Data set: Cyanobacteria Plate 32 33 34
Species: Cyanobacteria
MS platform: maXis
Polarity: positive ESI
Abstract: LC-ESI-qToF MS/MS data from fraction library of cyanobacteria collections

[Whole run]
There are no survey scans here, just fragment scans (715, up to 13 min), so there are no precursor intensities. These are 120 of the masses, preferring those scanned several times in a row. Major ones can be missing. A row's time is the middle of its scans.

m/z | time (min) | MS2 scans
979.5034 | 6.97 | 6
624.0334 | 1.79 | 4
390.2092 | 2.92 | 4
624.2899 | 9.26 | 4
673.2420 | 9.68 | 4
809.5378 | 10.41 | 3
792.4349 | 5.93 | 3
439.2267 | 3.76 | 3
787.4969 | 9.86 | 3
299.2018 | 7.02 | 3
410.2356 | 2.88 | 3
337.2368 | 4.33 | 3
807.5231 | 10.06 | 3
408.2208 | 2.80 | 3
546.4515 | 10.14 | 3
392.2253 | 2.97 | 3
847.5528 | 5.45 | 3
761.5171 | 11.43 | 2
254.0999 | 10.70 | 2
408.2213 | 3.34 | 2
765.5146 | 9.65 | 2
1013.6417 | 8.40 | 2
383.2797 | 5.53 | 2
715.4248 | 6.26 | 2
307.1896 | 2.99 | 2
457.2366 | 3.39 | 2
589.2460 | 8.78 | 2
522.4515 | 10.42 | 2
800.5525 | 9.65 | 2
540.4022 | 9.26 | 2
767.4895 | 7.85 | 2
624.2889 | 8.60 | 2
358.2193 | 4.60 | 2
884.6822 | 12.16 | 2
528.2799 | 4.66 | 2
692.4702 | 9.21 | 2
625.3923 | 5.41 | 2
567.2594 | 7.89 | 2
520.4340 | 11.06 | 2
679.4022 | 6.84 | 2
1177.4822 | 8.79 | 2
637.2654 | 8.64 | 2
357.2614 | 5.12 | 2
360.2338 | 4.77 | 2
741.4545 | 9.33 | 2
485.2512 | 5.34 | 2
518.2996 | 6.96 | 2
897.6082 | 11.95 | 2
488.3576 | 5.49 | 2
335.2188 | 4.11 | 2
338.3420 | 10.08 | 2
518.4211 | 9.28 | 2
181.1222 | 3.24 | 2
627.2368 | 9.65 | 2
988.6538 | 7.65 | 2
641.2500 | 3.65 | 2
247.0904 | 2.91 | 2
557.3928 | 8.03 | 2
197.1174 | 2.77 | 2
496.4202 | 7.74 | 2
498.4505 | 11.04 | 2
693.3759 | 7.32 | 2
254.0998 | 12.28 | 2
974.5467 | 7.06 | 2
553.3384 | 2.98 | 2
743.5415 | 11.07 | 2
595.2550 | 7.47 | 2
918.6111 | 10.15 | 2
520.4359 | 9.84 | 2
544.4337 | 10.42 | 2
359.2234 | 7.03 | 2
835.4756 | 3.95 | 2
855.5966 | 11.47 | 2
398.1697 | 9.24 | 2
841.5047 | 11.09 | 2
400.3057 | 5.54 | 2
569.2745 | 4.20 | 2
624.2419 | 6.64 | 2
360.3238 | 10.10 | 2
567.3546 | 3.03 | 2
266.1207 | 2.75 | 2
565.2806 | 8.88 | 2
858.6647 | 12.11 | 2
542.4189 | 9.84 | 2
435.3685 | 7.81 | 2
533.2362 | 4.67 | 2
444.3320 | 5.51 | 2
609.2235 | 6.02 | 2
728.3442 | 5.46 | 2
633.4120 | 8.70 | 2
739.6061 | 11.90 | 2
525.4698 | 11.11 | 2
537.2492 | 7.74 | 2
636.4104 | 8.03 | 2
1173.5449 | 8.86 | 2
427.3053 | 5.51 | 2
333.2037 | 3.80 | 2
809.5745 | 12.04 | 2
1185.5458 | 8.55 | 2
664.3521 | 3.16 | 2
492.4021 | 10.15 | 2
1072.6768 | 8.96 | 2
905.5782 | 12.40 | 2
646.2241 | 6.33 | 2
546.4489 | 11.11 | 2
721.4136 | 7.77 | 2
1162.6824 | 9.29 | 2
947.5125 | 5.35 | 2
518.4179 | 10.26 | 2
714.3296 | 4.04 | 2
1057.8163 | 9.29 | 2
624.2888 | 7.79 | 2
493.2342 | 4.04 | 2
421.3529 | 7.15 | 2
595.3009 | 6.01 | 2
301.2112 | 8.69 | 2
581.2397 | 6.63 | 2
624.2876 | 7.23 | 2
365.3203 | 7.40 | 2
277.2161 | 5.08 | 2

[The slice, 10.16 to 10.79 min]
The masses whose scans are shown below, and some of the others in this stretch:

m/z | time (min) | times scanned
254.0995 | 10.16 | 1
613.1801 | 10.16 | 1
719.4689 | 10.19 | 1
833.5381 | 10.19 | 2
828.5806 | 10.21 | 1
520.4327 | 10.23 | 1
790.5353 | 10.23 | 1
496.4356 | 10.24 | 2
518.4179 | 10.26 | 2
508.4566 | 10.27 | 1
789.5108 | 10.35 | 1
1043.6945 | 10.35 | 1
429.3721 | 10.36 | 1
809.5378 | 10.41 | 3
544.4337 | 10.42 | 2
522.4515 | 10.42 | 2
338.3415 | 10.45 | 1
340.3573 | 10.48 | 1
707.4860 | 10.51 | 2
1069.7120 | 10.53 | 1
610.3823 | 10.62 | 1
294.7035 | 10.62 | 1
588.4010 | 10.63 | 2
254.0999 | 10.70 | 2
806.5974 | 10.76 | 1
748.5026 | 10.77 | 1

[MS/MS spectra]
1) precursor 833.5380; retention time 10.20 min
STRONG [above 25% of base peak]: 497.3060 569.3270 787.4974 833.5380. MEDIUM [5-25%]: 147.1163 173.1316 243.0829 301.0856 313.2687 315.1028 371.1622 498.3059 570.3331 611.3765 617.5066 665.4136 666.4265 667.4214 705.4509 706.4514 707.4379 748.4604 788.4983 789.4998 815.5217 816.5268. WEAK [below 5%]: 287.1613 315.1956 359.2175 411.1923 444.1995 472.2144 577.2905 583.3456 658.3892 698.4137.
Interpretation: Precursor loses C2H6O to 787.4974. Small ions: 147.1163 C11H15+. No formula scored well. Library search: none.

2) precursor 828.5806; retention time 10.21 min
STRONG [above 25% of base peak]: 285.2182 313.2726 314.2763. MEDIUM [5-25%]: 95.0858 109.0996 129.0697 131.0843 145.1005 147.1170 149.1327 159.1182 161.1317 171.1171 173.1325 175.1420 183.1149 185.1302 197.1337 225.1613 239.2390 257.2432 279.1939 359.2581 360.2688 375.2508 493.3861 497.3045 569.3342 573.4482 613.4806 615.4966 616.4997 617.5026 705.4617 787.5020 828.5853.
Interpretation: Small ions: 173.1325 C13H17+, 171.1171 C13H15+, 161.1317 C12H17+, 149.1327 C11H17+, 147.1170 C11H15+, 145.1005 C11H13+, 129.0697 C10H9+, 95.0858 C7H11+. No formula scored well. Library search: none.

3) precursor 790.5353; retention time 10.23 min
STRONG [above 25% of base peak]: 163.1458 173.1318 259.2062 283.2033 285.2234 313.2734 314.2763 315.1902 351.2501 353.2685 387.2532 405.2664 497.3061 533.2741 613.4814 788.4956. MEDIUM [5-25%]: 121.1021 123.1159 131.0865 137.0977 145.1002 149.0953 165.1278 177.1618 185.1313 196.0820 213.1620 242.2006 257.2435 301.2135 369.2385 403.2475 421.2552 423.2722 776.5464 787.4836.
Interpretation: Small ions: 173.1318 C13H17+, 165.1278 C11H17O+, 131.0865 C10H11+, 121.1021 C9H13+. No formula scored well. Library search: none.

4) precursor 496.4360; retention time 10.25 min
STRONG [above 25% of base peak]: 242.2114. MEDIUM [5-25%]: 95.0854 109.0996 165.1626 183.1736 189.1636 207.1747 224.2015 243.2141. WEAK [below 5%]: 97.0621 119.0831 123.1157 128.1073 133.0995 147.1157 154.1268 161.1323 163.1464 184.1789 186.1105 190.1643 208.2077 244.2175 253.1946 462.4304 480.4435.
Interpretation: Tentative formulas, best first: C30H58NO4+, score 0.79. Assuming C30H58NO4+: fragments: 242.2114 C14H28NO2+, 224.2015 C14H26NO+, 207.1747 C14H23O+, 189.1636 C14H21+, 183.1736 C12H23O+, 165.1626 C12H21+, 123.1157 C9H15+, 95.0854 C7H11+. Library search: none.

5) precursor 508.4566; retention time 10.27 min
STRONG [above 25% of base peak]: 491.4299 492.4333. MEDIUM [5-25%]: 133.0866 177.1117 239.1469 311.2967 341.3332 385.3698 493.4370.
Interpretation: Precursor loses NH3 to 491.4299. Small ions: 133.0866 C6H13O3+. No formula scored well. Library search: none.

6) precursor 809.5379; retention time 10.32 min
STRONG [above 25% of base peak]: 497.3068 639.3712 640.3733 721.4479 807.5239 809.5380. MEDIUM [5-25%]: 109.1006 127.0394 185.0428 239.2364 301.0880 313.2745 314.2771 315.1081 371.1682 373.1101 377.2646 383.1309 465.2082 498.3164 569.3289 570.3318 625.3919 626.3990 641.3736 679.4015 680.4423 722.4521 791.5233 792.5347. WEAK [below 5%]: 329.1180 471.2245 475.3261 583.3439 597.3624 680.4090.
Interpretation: Small ions: 127.0394 C6H7O3+, 109.1006 C8H13+. No formula scored well. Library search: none.

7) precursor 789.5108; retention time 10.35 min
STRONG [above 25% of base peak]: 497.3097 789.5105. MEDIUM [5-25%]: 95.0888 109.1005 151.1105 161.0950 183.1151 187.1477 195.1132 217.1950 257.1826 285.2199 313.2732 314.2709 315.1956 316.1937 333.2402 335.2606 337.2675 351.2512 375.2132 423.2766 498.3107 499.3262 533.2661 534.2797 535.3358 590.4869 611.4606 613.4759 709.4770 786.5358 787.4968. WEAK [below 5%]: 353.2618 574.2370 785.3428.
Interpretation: Precursor loses C6H8O6 to 613.4759. Small ions: 109.1005 C8H13+. No formula scored well. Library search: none.

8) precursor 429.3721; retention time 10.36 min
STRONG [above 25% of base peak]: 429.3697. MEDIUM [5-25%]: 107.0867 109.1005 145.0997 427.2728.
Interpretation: Ion formula C29H49O2+; adduct and structure open. This scan alone may not settle the call.

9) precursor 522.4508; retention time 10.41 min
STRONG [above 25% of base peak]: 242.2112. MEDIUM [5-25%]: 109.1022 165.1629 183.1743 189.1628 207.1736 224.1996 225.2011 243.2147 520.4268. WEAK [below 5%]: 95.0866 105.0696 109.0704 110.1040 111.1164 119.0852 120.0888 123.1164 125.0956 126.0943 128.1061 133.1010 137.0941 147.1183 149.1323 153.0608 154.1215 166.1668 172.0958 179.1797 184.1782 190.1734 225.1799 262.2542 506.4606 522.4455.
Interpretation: Ion formula probably C32H60NO4+. Confidence 0.73.
Annotated peaks: 522.4455 C32H60NO4+ precursor; 242.2112 C14H28NO2+; 224.1996 C14H26NO+; 207.1736 C14H23O+; 189.1628 C14H21+; 183.1743 C12H23O+; 165.1629 C12H21+; 133.1010 C10H13+; 119.0852 C9H11+; 109.1022 C8H13+

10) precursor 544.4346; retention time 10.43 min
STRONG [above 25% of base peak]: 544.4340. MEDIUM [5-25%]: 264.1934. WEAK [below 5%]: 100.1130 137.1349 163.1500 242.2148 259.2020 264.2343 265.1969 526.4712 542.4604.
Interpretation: Ion formula probably C32H59NNaO4+. Another ion of the same compound would help confirm this. Confidence 0.71.
Annotated peaks: 544.4340 C32H59NNaO4+ precursor; 264.1934 C14H27NNaO2+; 259.2020 C16H28NaO+; 100.1130 C6H14N+

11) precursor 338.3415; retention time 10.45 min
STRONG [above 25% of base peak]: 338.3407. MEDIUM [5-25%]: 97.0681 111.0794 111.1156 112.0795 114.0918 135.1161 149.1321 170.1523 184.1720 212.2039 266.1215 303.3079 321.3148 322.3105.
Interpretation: Ion C22H44NO+, likely [M+H]+ of C22H43NO; structure open. Confidence 0.84.
Annotated peaks: 338.3407 C22H44NO+ precursor; 322.3105 C21H40NO+ (CH4 lost); 321.3148 C22H41O+ (NH3 lost); 149.1321 C11H17+; 135.1161 C10H15+; 114.0918 C6H12NO+; 111.0794 C7H11O+

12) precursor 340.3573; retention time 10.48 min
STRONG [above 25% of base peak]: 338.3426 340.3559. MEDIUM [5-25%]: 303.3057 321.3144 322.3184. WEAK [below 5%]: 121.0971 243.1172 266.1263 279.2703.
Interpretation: Ion formula C22H46NO+; adduct and structure open. This scan alone may not settle the call.

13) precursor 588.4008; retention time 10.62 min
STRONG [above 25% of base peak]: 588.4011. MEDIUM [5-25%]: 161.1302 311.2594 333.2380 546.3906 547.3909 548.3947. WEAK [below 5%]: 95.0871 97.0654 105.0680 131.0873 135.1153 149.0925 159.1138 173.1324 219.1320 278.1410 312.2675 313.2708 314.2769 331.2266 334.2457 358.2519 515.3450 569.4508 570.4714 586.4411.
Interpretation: Precursor loses C2H2O to 546.3906. Small ions: 173.1324 C13H17+, 97.0654 C6H9O+. No formula scored well. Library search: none.

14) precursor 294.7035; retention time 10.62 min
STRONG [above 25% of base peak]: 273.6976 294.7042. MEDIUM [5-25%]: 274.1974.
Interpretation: Reads as inorganic or metal-containing ion. Confidence 0.80.

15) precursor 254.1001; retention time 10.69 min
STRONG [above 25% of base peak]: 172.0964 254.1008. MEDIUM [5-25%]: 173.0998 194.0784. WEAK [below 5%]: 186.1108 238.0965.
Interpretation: Ion C10H17NNaO5+, likely [M+Na]+ of C10H17NO5; structure open. Confidence 0.91.
Ranked candidates for C10H17NO5 [M+Na]+: 2-[acetyl(2-acetyloxyethyl)amino]ethyl acetate, CC(=O)OCCN(CCOC(C)=O)C(C)=O: 42%; (2-acetamido-3-acetyloxybutyl) acetate, CC(=O)NC(COC(C)=O)C(C)OC(C)=O: 4%; CC(=O)OCC(COC(C)=O)N(C)C(C)=O (in silico): 3%; none of these: 51%
Annotated peaks: 254.1008 C10H17NNaO5+ precursor; 194.0784 C8H13NNaO3+ (C2H4O2 lost); 172.0964 C8H14NO3+ (C2H3NaO2 lost)

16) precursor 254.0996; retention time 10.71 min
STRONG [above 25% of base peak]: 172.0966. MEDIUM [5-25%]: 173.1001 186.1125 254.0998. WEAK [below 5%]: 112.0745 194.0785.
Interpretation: Ion C10H17NNaO5+, likely [M+Na]+ of C10H17NO5; structure open. Confidence 0.91.
Ranked candidates for C10H17NO5 [M+Na]+: 2-[acetyl(2-acetyloxyethyl)amino]ethyl acetate, CC(=O)OCCN(CCOC(C)=O)C(C)=O: 42%; (2-acetamido-3-acetyloxybutyl) acetate, CC(=O)NC(COC(C)=O)C(C)OC(C)=O: 4%; CC(=O)OCC(COC(C)=O)N(C)C(C)=O (in silico): 3%; none of these: 51%
Annotated peaks: 254.0998 C10H17NNaO5+ precursor; 186.1125 C9H16NO3+ (CHNaO2 lost); 172.0966 C8H14NO3+ (C2H3NaO2 lost); 112.0745 C6H10NO+

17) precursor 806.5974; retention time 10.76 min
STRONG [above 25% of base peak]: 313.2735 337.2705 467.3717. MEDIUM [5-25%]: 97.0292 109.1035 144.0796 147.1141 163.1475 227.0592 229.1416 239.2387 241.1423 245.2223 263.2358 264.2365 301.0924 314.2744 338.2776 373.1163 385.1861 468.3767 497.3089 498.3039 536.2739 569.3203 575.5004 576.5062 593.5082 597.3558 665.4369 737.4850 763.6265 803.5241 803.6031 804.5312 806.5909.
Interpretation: Small ions: 163.1475 C12H19+, 97.0292 C5H5O2+. No formula scored well. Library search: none.

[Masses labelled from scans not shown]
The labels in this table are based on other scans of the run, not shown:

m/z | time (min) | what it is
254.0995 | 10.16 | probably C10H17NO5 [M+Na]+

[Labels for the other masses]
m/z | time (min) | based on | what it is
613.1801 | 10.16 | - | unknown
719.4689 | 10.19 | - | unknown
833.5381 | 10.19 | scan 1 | unknown
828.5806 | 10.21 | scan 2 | unknown
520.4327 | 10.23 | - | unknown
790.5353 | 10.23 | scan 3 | unknown
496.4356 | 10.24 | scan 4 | unknown
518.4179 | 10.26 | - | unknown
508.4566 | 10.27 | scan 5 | unknown
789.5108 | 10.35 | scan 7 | unknown
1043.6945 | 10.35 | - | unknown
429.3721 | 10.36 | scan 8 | probably C29H49O2+
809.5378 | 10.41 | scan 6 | unknown
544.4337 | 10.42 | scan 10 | tentatively C32H59NNaO4+
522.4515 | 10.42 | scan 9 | tentatively C32H60NO4+
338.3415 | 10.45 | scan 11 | probably C22H43NO [M+H]+
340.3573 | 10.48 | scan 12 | probably C22H46NO+
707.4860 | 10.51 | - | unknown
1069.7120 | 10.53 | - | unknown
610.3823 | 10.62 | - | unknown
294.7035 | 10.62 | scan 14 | probably an inorganic or metal-containing ion
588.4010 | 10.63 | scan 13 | unknown
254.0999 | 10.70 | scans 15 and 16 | probably C10H17NO5 [M+Na]+
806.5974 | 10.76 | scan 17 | unknown
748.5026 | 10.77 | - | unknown